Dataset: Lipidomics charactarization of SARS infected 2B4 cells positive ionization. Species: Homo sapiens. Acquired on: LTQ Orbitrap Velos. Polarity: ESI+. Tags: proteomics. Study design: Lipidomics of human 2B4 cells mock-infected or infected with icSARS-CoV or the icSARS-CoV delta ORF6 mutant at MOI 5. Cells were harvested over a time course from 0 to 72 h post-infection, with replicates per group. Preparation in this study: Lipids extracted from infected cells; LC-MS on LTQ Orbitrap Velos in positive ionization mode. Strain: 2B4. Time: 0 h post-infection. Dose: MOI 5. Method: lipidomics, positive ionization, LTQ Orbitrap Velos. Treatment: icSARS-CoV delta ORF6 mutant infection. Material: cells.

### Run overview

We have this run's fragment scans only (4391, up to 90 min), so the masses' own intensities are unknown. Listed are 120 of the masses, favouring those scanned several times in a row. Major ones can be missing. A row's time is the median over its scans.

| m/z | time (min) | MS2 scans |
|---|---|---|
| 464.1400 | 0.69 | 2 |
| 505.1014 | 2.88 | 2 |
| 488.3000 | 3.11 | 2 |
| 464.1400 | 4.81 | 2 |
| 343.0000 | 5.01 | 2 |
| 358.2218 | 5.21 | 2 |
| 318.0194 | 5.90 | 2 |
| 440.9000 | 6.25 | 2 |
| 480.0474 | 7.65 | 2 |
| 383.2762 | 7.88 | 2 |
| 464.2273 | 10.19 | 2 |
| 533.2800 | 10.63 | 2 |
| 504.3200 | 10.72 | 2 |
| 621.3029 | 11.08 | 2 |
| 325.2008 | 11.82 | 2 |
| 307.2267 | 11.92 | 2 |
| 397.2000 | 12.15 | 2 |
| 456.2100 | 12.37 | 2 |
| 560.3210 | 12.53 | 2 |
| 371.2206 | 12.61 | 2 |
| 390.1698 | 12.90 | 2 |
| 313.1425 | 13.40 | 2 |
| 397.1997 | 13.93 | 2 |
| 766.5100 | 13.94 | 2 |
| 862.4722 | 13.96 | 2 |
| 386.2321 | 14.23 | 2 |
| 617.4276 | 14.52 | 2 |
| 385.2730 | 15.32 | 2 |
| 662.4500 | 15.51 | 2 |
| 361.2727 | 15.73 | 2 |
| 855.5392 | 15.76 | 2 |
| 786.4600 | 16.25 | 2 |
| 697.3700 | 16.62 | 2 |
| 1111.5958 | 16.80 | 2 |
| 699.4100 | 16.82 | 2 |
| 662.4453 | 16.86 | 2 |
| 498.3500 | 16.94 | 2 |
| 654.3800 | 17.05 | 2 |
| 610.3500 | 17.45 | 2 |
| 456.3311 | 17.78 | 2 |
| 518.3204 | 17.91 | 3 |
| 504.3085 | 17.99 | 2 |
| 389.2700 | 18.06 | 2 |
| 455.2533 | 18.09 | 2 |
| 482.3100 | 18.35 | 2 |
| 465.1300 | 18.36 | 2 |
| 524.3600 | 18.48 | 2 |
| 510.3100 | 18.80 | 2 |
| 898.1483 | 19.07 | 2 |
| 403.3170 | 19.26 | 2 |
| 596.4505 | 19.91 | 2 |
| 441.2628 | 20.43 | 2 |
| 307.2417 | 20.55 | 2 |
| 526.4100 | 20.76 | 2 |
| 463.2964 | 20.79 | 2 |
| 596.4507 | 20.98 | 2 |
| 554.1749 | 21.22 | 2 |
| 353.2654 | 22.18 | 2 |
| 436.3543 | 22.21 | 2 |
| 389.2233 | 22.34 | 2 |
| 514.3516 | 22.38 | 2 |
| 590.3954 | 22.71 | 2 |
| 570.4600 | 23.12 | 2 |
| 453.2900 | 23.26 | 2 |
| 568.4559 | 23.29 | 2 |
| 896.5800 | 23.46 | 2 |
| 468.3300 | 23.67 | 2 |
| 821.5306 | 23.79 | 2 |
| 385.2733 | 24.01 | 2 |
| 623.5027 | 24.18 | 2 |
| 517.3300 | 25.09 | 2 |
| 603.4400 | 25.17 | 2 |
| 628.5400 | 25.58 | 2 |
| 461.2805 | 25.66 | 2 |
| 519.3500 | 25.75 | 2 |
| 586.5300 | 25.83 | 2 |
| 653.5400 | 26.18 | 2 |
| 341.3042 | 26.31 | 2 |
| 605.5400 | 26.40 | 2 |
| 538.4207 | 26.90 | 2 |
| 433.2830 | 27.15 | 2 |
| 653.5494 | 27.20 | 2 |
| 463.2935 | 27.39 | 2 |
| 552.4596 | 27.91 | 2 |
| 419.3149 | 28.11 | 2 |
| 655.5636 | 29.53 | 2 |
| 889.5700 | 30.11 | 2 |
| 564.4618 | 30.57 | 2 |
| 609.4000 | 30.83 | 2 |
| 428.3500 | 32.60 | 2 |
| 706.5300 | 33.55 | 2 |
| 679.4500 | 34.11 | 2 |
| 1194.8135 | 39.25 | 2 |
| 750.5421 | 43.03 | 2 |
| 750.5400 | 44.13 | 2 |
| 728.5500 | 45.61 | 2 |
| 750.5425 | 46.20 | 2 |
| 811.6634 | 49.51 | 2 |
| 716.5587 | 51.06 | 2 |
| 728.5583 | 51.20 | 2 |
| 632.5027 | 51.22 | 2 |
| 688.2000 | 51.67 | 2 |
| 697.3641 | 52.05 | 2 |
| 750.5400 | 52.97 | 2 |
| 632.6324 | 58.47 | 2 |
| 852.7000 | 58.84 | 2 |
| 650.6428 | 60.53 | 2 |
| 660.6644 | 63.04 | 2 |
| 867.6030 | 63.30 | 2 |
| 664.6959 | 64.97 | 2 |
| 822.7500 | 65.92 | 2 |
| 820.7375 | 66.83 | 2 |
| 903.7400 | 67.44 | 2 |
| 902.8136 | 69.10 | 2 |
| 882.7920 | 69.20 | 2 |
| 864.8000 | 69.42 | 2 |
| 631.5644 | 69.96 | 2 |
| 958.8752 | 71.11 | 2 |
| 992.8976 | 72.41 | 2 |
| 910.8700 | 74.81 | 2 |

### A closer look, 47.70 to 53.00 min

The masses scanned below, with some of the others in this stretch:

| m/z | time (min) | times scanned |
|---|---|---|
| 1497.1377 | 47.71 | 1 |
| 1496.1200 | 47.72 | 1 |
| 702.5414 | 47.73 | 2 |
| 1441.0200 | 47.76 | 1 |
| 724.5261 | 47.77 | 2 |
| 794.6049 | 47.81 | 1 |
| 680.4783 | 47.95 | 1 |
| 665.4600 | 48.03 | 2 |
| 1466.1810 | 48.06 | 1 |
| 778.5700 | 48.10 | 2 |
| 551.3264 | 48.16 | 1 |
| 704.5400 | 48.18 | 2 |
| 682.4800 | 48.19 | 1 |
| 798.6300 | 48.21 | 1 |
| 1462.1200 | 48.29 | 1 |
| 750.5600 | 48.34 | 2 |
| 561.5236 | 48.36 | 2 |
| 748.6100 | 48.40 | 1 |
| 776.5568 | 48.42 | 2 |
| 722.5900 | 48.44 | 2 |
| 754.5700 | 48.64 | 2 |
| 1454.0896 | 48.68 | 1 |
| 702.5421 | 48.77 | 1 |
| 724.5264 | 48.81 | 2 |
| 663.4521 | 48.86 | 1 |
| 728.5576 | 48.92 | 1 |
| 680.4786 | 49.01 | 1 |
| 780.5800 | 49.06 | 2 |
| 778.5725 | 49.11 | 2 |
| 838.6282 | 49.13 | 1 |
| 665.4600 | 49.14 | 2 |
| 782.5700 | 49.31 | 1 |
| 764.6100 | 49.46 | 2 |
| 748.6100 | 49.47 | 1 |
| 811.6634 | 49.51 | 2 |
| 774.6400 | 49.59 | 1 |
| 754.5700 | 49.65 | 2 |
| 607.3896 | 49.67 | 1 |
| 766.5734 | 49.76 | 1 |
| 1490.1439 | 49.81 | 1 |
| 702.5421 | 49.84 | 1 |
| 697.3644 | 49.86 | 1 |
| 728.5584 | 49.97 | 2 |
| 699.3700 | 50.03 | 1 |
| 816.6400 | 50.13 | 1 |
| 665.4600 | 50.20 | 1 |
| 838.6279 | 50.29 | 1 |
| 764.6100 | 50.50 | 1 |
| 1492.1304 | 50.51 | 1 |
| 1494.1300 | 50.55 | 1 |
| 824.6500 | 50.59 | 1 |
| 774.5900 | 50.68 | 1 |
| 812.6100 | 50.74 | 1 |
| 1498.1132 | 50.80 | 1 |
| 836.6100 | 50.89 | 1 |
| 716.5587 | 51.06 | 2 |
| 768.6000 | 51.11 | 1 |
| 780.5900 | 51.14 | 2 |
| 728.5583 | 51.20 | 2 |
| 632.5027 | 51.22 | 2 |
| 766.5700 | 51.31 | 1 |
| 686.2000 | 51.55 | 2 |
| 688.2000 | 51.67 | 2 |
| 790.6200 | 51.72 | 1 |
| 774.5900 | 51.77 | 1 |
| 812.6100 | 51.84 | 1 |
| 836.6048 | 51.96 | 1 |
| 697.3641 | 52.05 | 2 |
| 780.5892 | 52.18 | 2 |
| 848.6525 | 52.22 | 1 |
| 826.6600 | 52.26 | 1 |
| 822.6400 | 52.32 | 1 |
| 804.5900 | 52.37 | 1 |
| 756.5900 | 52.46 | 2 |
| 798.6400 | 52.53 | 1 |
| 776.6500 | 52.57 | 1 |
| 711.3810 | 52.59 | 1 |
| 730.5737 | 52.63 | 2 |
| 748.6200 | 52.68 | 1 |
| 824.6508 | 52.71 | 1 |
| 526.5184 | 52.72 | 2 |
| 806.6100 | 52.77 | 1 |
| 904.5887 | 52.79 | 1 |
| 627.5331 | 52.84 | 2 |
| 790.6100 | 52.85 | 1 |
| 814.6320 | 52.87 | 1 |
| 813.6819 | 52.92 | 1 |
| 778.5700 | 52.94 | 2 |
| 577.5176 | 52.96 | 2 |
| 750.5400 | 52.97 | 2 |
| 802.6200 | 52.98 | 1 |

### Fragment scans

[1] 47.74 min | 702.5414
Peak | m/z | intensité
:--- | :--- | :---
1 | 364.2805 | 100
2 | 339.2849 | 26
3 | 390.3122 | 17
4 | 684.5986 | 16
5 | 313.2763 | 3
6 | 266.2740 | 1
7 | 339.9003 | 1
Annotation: Tentative composition C39H77NO7P+.

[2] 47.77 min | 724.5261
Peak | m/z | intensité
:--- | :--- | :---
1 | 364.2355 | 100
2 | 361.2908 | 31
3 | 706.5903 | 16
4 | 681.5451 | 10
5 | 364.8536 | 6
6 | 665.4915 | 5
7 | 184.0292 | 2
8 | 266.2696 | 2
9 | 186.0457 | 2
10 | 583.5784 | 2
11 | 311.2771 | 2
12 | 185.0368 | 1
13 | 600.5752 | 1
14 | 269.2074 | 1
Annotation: Tentative composition C41H75NO7P+.
Peaks: 665.4915 C39H70O6P+ (loss of C2H5NO)

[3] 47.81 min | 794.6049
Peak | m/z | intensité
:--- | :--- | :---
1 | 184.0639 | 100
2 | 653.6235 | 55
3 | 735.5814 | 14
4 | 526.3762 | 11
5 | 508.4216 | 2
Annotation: Likely the lipid PC 38:3 (C46H86NO8P, [M+H-H2O]+).
Peaks: 526.3762 C30H55O5P+• | 653.6235 C45H81O2+ (loss of CH4NO5P)

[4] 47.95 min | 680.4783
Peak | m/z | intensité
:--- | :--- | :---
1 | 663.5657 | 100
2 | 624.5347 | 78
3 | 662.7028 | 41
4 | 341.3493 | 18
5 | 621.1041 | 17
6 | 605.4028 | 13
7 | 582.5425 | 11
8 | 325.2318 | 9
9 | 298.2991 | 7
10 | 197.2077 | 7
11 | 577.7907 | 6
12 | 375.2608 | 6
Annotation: Tentative composition C42H67NO4P+. Another ion of the same compound would help confirm this. Some main peaks are unassigned, so the spectrum may be mixed.

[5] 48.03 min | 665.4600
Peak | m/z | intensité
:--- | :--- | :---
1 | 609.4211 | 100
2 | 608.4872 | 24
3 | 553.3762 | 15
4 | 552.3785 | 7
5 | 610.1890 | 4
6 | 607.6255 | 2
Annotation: [M+H]+ of C42H63O4P; best candidate, uncertain: Tris(2,4-di-tert-butylphenyl)phosphate, CC(C)(C)c1ccc(OP(=O)(Oc2ccc(C(C)(C)C)cc2C(C)(C)C)Oc2ccc(C(C)(C)C)cc2C(C)(C)C)c(C(C)(C)C)c1. The selected precursor is its M+2 isotope peak.

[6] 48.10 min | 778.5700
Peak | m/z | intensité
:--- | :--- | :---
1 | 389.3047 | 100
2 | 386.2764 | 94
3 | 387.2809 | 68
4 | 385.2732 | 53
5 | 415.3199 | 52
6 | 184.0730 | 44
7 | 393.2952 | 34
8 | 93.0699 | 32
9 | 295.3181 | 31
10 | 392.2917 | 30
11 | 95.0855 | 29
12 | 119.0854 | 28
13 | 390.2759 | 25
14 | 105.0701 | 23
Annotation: Fragments with one fitting formula: 119.0854 C9H11+, 105.0701 C8H9+, 95.0855 C7H11+, 93.0699 C7H9+.

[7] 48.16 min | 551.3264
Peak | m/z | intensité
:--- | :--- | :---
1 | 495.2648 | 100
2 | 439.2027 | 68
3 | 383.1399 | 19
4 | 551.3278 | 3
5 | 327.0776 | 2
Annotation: C34H48O4P+; most likely C34H47O4P as [M+H]+. No structure assigned.
Possible structures for C34H47O4P [M+H]+ (probability): bis(2,4-ditert-butylphenyl) phenyl phosphate, CC(C)(C)c1ccc(OP(=O)(Oc2ccccc2)Oc2ccc(C(C)(C)C)cc2C(C)(C)C)c(C(C)(C)C)c1 0.14 | CC(C)(C)c1ccc(OP(=O)(Oc2ccc(C(C)(C)C)cc2)Oc2ccc(C(C)(C)C)cc2C(C)(C)C)cc1 (in silico) 0.03 | none of these 0.83
Peaks: 383.1399 C22H24O4P+ (loss of C12H24) | 439.2027 C26H32O4P+ (loss of C8H16) | 495.2648 C30H40O4P+ (loss of C4H8) | 551.3278 C34H48O4P+ precursor

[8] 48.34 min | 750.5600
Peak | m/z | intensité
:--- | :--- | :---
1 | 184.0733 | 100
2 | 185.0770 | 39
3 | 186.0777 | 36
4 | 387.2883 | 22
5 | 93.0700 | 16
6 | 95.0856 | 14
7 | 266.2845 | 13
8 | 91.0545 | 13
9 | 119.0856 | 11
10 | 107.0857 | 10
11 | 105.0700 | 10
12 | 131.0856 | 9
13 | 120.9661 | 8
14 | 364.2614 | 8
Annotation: Fragments with one fitting formula: 131.0856 C10H11+, 119.0856 C9H11+, 107.0857 C8H11+, 105.0700 C8H9+, 95.0856 C7H11+, 93.0700 C7H9+, 91.0545 C7H7+.

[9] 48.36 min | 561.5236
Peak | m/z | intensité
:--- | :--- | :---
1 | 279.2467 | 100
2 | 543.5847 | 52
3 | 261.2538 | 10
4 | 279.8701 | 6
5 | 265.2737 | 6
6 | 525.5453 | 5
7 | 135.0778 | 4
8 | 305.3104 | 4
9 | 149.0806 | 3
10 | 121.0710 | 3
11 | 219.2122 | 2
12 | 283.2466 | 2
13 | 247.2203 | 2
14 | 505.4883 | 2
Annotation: Tentative composition C37H69O3+. A better scan would help confirm this. Some main peaks are unassigned, so the spectrum may be mixed.

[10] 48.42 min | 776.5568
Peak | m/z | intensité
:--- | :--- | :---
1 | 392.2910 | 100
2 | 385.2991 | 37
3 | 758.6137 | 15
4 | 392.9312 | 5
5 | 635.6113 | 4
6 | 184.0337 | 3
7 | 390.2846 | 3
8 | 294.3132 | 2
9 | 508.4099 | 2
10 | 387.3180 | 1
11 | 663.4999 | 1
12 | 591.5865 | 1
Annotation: Tentative composition C45H79NO7P+.
Peaks: 385.2991 C25H39NO2+• | 392.2910 C20H43NO4P+

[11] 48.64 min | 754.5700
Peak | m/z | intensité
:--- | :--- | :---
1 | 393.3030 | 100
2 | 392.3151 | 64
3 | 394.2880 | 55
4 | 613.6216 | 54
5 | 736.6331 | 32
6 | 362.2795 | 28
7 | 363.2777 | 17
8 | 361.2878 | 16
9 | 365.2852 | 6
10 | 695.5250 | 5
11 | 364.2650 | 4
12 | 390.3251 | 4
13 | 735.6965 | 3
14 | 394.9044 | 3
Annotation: Tentative composition C43H81NO7P+. A better scan would help confirm this.
Peaks: 362.2795 C23H38O3+• | 363.2777 C22H37NO3+• | 364.2650 C25H34NO+ | 365.2852 C26H37O+ | 392.3151 C24H42NO3+ | 393.3030 C27H39NO+•

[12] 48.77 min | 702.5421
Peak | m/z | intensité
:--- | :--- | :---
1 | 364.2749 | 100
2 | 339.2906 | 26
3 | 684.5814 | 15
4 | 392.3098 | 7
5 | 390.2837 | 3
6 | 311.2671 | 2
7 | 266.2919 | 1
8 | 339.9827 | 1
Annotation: C39H77NO7P+; most likely C39H76NO7P as [M+H]+. No structure assigned. Likely class: Glycerophospholipids.
Peaks: 339.2906 C21H39O3+

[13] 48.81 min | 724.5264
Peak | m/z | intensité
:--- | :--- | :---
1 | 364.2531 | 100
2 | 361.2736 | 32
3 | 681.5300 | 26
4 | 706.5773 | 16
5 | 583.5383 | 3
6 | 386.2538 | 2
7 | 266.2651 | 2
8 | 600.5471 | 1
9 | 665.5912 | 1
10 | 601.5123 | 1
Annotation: Tentative composition C41H75NO7P+.
Peaks: 361.2736 C23H37O3+

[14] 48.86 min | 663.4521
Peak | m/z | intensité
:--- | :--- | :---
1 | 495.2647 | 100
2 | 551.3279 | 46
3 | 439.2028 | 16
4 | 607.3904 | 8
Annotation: [M+H]+ of C42H63O4P; probably Tris(2,4-di-tert-butylphenyl)phosphate, CC(C)(C)c1ccc(OP(=O)(Oc2ccc(C(C)(C)C)cc2C(C)(C)C)Oc2ccc(C(C)(C)C)cc2C(C)(C)C)c(C(C)(C)C)c1 or a near isomer. Likely class: Organic phosphoric acids and derivatives.
Possible structures for C42H63O4P [M+H]+ (probability): Tris(2,4-di-tert-butylphenyl)phosphate, CC(C)(C)c1ccc(OP(=O)(Oc2ccc(C(C)(C)C)cc2C(C)(C)C)Oc2ccc(C(C)(C)C)cc2C(C)(C)C)c(C(C)(C)C)c1 0.40 | tris(3,5-ditert-butylphenyl) phosphate, CC(C)(C)c1cc(OP(=O)(Oc2cc(C(C)(C)C)cc(C(C)(C)C)c2)Oc2cc(C(C)(C)C)cc(C(C)(C)C)c2)cc(C(C)(C)C)c1 0.04 | none of these 0.56
Peaks: 439.2028 C26H32O4P+ | 495.2647 C30H40O4P+ (loss of C12H24) | 551.3279 C34H48O4P+ (loss of C8H16) | 607.3904 C38H56O4P+ (loss of C4H8)

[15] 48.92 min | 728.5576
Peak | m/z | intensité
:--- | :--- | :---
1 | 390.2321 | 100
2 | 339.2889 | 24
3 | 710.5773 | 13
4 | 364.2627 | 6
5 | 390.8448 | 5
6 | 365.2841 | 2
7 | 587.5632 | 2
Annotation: Tentative composition C41H79NO7P+. A better scan would help confirm this.
Peaks: 339.2889 C21H39O3+ | 364.2627 C25H34NO+

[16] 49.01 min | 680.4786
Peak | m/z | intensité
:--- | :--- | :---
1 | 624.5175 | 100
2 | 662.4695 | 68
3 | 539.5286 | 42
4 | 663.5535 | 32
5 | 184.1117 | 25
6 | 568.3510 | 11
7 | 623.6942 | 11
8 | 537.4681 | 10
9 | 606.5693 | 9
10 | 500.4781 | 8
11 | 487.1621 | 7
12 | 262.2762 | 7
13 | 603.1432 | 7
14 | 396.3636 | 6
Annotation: Tentative composition C42H67NO4P+. Another ion of the same compound would help confirm this. Some main peaks are unassigned, so the spectrum may be mixed.

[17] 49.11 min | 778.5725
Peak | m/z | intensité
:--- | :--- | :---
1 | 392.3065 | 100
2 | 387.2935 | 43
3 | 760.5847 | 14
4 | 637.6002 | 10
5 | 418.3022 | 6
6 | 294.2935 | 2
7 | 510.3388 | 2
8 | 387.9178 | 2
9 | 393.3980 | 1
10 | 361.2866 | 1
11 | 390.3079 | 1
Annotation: Tentative composition C45H81NO7P+.
Peaks: 387.2935 C28H37N+•

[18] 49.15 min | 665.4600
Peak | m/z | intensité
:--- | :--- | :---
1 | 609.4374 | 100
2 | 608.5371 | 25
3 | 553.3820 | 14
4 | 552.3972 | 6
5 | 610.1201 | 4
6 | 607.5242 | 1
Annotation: Tentative composition C42H64O4P+. The selected precursor is its M+2 isotope peak.

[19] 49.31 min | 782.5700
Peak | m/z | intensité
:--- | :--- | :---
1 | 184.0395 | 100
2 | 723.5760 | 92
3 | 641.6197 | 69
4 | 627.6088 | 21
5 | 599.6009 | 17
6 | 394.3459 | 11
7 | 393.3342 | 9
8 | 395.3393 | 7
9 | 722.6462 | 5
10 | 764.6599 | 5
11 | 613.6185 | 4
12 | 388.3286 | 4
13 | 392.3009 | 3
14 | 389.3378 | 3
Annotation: Tentatively the lipid PC 36:4 (C44H80NO8P, [M+H]+).

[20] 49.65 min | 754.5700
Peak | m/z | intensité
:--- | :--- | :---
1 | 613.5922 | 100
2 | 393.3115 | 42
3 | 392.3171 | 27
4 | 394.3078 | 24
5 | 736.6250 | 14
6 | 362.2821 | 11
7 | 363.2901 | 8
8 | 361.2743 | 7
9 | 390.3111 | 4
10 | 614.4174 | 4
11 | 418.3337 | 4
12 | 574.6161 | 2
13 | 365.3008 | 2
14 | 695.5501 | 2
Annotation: Formula candidates: C41H82NNaO7P+ 0.53. The first would be C41H82NO7P as [M+Na]+. Assuming C41H82NNaO7P+: assigned product ions: 363.2901 C23H39O3+, 361.2743 C23H37O3+.

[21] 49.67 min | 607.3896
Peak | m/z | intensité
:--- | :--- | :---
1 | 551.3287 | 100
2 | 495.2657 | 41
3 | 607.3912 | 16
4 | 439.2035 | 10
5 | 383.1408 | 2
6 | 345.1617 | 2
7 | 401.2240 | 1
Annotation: C38H56O4P+; most likely C38H55O4P as [M+H]+. No structure assigned.
Possible structures for C38H55O4P [M+H]+ (probability): CC(C)(C)c1ccc(OP(=O)(Oc2ccc(C(C)(C)C)cc2C(C)(C)C)Oc2ccc(C(C)(C)C)cc2C(C)(C)C)cc1 (in silico) 0.17 | (2-tert-butylphenyl) bis(2,4-ditert-butylphenyl) phosphate, CC(C)(C)c1ccc(OP(=O)(Oc2ccccc2C(C)(C)C)Oc2ccc(C(C)(C)C)cc2C(C)(C)C)c(C(C)(C)C)c1 0.03 | none of these 0.80
Peaks: 439.2035 C26H32O4P+ (loss of C12H24) | 495.2657 C30H40O4P+ (loss of C8H16) | 551.3287 C34H48O4P+ (loss of C4H8) | 607.3912 C38H56O4P+ precursor

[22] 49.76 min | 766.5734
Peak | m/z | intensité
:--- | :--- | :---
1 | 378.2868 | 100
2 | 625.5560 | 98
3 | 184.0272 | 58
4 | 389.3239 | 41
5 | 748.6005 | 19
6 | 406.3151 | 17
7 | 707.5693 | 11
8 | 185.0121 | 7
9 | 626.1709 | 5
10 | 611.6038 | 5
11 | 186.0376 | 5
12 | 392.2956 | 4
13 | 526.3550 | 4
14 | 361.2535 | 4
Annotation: Tentative composition C44H81NO7P+. A better scan would help confirm this.

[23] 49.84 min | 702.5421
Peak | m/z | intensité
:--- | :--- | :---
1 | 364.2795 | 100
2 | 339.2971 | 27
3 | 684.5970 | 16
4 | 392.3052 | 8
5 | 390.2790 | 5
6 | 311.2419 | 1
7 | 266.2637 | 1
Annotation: Tentative composition C39H77NO7P+. A better scan would help confirm this.

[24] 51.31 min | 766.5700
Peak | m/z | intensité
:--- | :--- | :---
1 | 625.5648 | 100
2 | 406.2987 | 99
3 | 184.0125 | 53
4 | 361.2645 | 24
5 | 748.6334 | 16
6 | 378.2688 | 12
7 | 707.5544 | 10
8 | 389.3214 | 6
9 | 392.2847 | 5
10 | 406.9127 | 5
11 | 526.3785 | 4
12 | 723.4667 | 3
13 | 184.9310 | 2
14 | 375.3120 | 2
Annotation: Tentative composition C44H81NO7P+. A better scan would help confirm this.
Peaks: 389.3214 C29H41+

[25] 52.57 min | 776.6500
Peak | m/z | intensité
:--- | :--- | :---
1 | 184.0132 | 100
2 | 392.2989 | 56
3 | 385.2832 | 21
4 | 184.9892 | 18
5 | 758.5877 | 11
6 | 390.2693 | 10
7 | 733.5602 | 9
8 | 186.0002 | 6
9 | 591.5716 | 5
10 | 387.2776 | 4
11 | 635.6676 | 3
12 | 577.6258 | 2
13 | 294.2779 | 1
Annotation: Tentative composition C44H91NO7P+. A better scan would help confirm this.

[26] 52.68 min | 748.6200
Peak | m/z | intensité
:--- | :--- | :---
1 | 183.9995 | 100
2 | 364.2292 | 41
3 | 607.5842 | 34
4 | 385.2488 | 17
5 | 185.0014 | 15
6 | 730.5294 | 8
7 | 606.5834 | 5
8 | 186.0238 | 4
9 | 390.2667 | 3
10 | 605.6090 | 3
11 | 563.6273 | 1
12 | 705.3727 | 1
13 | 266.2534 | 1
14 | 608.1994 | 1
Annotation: Tentatively the lipid PC O-34:0 (C42H86NO7P, [M+H]+).
Peaks: 183.9995 C3H7NO6P+ | 385.2488 C21H38O4P+ | 606.5834 C39H76NO3+

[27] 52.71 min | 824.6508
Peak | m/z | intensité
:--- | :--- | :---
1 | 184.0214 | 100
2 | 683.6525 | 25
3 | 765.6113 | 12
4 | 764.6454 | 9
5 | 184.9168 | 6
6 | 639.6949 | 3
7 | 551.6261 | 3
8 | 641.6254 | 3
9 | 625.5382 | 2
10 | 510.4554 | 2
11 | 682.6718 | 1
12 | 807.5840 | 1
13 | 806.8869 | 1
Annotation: Tentative composition C48H91NO7P+. A better scan would help confirm this. Some main peaks are unassigned, so the spectrum may be mixed.

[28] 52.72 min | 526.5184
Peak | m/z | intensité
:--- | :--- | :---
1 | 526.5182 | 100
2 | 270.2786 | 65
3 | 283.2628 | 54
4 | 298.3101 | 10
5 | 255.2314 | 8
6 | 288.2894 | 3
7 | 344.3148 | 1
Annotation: Ion formula C33H68NO3+; adduct and structure open.
Peaks: 255.2314 C16H31O2+ | 270.2786 C17H36NO+ | 283.2628 C18H35O2+ | 288.2894 C17H38NO2+ | 298.3101 C19H40NO+ | 526.5182 C33H68NO3+ precursor

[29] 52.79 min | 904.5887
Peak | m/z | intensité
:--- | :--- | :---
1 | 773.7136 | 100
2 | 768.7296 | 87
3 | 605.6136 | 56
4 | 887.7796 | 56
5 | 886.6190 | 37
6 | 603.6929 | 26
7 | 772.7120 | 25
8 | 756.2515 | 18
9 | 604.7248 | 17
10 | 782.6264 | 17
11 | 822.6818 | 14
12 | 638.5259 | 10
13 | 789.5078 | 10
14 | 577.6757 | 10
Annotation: Tentative composition C47H87NO13P+. Some main peaks are unassigned, so the spectrum may be mixed.

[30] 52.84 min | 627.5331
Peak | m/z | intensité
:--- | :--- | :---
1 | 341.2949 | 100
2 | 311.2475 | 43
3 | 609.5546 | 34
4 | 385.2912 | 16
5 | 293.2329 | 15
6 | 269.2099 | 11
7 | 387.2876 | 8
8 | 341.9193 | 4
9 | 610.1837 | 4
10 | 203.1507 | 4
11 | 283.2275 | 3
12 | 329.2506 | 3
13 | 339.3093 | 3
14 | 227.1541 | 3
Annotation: Ion formula C41H71O4+; adduct and structure open. A better scan would help confirm this. Some main peaks are unassigned, so the spectrum may be mixed.

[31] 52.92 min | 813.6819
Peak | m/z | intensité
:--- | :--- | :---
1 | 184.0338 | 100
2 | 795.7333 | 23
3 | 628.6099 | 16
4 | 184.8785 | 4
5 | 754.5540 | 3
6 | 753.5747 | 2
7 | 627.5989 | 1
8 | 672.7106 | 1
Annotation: Tentative composition C47H94N2O6P+. A better scan would help confirm this. Some main peaks are unassigned, so the spectrum may be mixed.

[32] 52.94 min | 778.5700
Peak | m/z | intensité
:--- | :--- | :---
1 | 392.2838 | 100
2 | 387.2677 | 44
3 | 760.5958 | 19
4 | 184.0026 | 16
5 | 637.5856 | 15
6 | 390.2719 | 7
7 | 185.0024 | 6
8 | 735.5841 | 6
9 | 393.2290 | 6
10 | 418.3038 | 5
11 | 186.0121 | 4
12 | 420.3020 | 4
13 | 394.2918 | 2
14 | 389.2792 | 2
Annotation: Tentative composition C45H81NO7P+. A better scan would help confirm this.
Peaks: 387.2677 C28H35O+

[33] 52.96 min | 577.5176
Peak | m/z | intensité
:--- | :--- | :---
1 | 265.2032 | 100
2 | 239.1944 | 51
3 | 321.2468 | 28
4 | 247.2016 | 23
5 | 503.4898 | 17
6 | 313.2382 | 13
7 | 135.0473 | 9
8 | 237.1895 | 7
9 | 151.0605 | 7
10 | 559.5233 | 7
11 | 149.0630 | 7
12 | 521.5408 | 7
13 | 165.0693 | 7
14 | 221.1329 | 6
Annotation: Ion formula C37H69O4+; adduct and structure open. A better scan would help confirm this. Some main peaks are unassigned, so the spectrum may be mixed.

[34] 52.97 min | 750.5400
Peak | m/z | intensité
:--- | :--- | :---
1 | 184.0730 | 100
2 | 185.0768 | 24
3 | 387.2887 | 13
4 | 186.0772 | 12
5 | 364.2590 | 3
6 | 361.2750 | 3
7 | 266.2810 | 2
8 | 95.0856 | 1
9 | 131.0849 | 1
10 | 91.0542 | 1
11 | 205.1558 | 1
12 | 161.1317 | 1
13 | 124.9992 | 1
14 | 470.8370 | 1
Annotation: Tentative composition C43H77NO7P+. Likely class: Glycerophospholipids.
Peaks: 184.0730 C5H15NO4P+ | 387.2887 C25H39O3+

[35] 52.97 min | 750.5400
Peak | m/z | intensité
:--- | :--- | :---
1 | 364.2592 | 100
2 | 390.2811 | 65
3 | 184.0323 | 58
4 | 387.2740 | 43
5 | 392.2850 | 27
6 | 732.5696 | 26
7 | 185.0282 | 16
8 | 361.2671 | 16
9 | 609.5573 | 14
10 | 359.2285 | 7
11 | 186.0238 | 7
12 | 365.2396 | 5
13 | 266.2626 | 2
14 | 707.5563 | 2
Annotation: Ion formula C43H77NO7P+; adduct and structure open.

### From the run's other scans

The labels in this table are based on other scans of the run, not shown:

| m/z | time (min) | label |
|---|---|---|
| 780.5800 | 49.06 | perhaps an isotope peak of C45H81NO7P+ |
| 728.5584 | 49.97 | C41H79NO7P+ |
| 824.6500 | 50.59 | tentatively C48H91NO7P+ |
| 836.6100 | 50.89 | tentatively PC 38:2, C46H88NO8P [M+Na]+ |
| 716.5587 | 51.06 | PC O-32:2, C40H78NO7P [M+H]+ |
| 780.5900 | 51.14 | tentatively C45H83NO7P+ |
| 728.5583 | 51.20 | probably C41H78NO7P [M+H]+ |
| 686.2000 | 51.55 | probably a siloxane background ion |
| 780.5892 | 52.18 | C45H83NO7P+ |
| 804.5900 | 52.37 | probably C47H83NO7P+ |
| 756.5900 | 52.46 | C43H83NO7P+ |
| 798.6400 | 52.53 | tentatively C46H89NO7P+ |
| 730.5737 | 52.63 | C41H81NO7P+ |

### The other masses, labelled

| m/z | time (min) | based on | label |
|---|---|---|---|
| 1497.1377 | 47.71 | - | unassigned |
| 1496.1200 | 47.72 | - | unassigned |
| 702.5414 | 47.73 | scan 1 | tentatively C39H77NO7P+ |
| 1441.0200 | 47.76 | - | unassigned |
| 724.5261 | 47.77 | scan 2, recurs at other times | tentatively C41H75NO7P+ (perhaps background, or a peak's tail) |
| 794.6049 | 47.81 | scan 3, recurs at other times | likely PC 38:3, C46H86NO8P [M+H-H2O]+ (perhaps background, or a peak's tail) |
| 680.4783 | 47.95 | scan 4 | tentatively C42H67NO4P+ (the spectrum may be mixed) |
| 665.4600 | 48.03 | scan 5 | perhaps an isotope peak of C42H64O4P+ |
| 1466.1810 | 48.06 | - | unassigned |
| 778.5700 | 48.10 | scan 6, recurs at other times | unassigned (perhaps background, or a peak's tail) |
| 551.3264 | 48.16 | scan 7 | probably C34H47O4P [M+H]+ |
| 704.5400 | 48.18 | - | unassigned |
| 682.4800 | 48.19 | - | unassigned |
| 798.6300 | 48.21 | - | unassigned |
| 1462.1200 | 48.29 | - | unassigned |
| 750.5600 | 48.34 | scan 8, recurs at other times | unassigned (perhaps background, or a peak's tail) |
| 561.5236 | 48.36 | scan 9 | tentatively C37H69O3+ (the spectrum may be mixed) |
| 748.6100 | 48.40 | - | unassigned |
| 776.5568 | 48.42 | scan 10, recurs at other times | tentatively C45H79NO7P+ (perhaps background, or a peak's tail) |
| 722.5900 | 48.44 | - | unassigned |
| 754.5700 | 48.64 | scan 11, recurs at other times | tentatively C43H81NO7P+ (perhaps background, or a peak's tail) |
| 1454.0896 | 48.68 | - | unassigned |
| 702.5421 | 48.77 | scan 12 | probably C39H76NO7P [M+H]+ |
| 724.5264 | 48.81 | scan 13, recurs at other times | tentatively C41H75NO7P+ (perhaps background, or a peak's tail) |
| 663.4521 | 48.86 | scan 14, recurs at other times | likely Tris(2,4-di-tert-butylphenyl)phosphate or an isomer, C42H63O4P [M+H]+, usually a lab contaminant (perhaps background, or a peak's tail) |
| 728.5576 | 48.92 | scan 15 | tentatively C41H79NO7P+ |
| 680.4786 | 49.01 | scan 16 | tentatively C42H67NO4P+ (the spectrum may be mixed) |
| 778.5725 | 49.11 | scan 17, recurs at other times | tentatively C45H81NO7P+ (perhaps background, or a peak's tail) |
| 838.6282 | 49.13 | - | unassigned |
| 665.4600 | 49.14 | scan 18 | perhaps an isotope peak of C42H64O4P+ |
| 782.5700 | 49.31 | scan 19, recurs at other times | tentatively PC 36:4, C44H80NO8P [M+H]+ (perhaps background, or a peak's tail) |
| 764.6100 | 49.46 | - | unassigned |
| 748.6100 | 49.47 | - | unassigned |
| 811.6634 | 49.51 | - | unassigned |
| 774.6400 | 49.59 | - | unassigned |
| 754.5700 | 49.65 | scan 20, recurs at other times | unassigned (perhaps background, or a peak's tail) |
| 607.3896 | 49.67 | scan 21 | probably C38H55O4P [M+H]+ |
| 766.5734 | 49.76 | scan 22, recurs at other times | tentatively C44H81NO7P+ (perhaps background, or a peak's tail) |
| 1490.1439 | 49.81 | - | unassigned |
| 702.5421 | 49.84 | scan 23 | tentatively C39H77NO7P+ |
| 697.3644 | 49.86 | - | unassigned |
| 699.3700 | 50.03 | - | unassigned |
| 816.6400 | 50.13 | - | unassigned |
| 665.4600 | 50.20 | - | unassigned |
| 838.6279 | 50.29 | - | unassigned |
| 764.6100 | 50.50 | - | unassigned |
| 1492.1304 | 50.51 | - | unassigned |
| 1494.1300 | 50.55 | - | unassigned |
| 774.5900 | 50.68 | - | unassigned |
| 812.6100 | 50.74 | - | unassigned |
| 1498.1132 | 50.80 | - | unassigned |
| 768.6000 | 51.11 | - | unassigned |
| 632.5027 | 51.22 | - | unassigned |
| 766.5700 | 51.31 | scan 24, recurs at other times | tentatively C44H81NO7P+ (perhaps background, or a peak's tail) |
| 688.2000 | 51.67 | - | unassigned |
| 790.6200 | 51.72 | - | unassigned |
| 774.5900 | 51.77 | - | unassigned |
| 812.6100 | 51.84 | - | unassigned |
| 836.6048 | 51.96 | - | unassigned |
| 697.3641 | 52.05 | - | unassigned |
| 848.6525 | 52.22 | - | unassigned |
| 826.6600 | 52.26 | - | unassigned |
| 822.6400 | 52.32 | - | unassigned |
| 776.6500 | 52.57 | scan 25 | tentatively C44H91NO7P+ |
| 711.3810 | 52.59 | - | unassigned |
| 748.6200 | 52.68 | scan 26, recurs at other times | tentatively PC O-34:0, C42H86NO7P [M+H]+ (perhaps background, or a peak's tail) |
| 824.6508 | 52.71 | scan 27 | tentatively C48H91NO7P+ (the spectrum may be mixed) |
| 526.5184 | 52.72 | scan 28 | C33H68NO3+ |
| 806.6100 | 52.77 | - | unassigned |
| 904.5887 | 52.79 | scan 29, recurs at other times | tentatively C47H87NO13P+ (the spectrum may be mixed) (perhaps background, or a peak's tail) |
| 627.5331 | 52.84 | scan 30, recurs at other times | probably C41H71O4+ (the spectrum may be mixed) (perhaps background, or a peak's tail) |
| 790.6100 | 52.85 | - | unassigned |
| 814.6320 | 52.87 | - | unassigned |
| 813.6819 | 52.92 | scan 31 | tentatively C47H94N2O6P+ (the spectrum may be mixed) |
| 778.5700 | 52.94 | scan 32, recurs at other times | tentatively C45H81NO7P+ (perhaps background, or a peak's tail) |
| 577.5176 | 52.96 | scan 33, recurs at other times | probably C37H69O4+ (the spectrum may be mixed) (perhaps background, or a peak's tail) |
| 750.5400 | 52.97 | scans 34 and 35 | tentatively C43H77NO7P+ |
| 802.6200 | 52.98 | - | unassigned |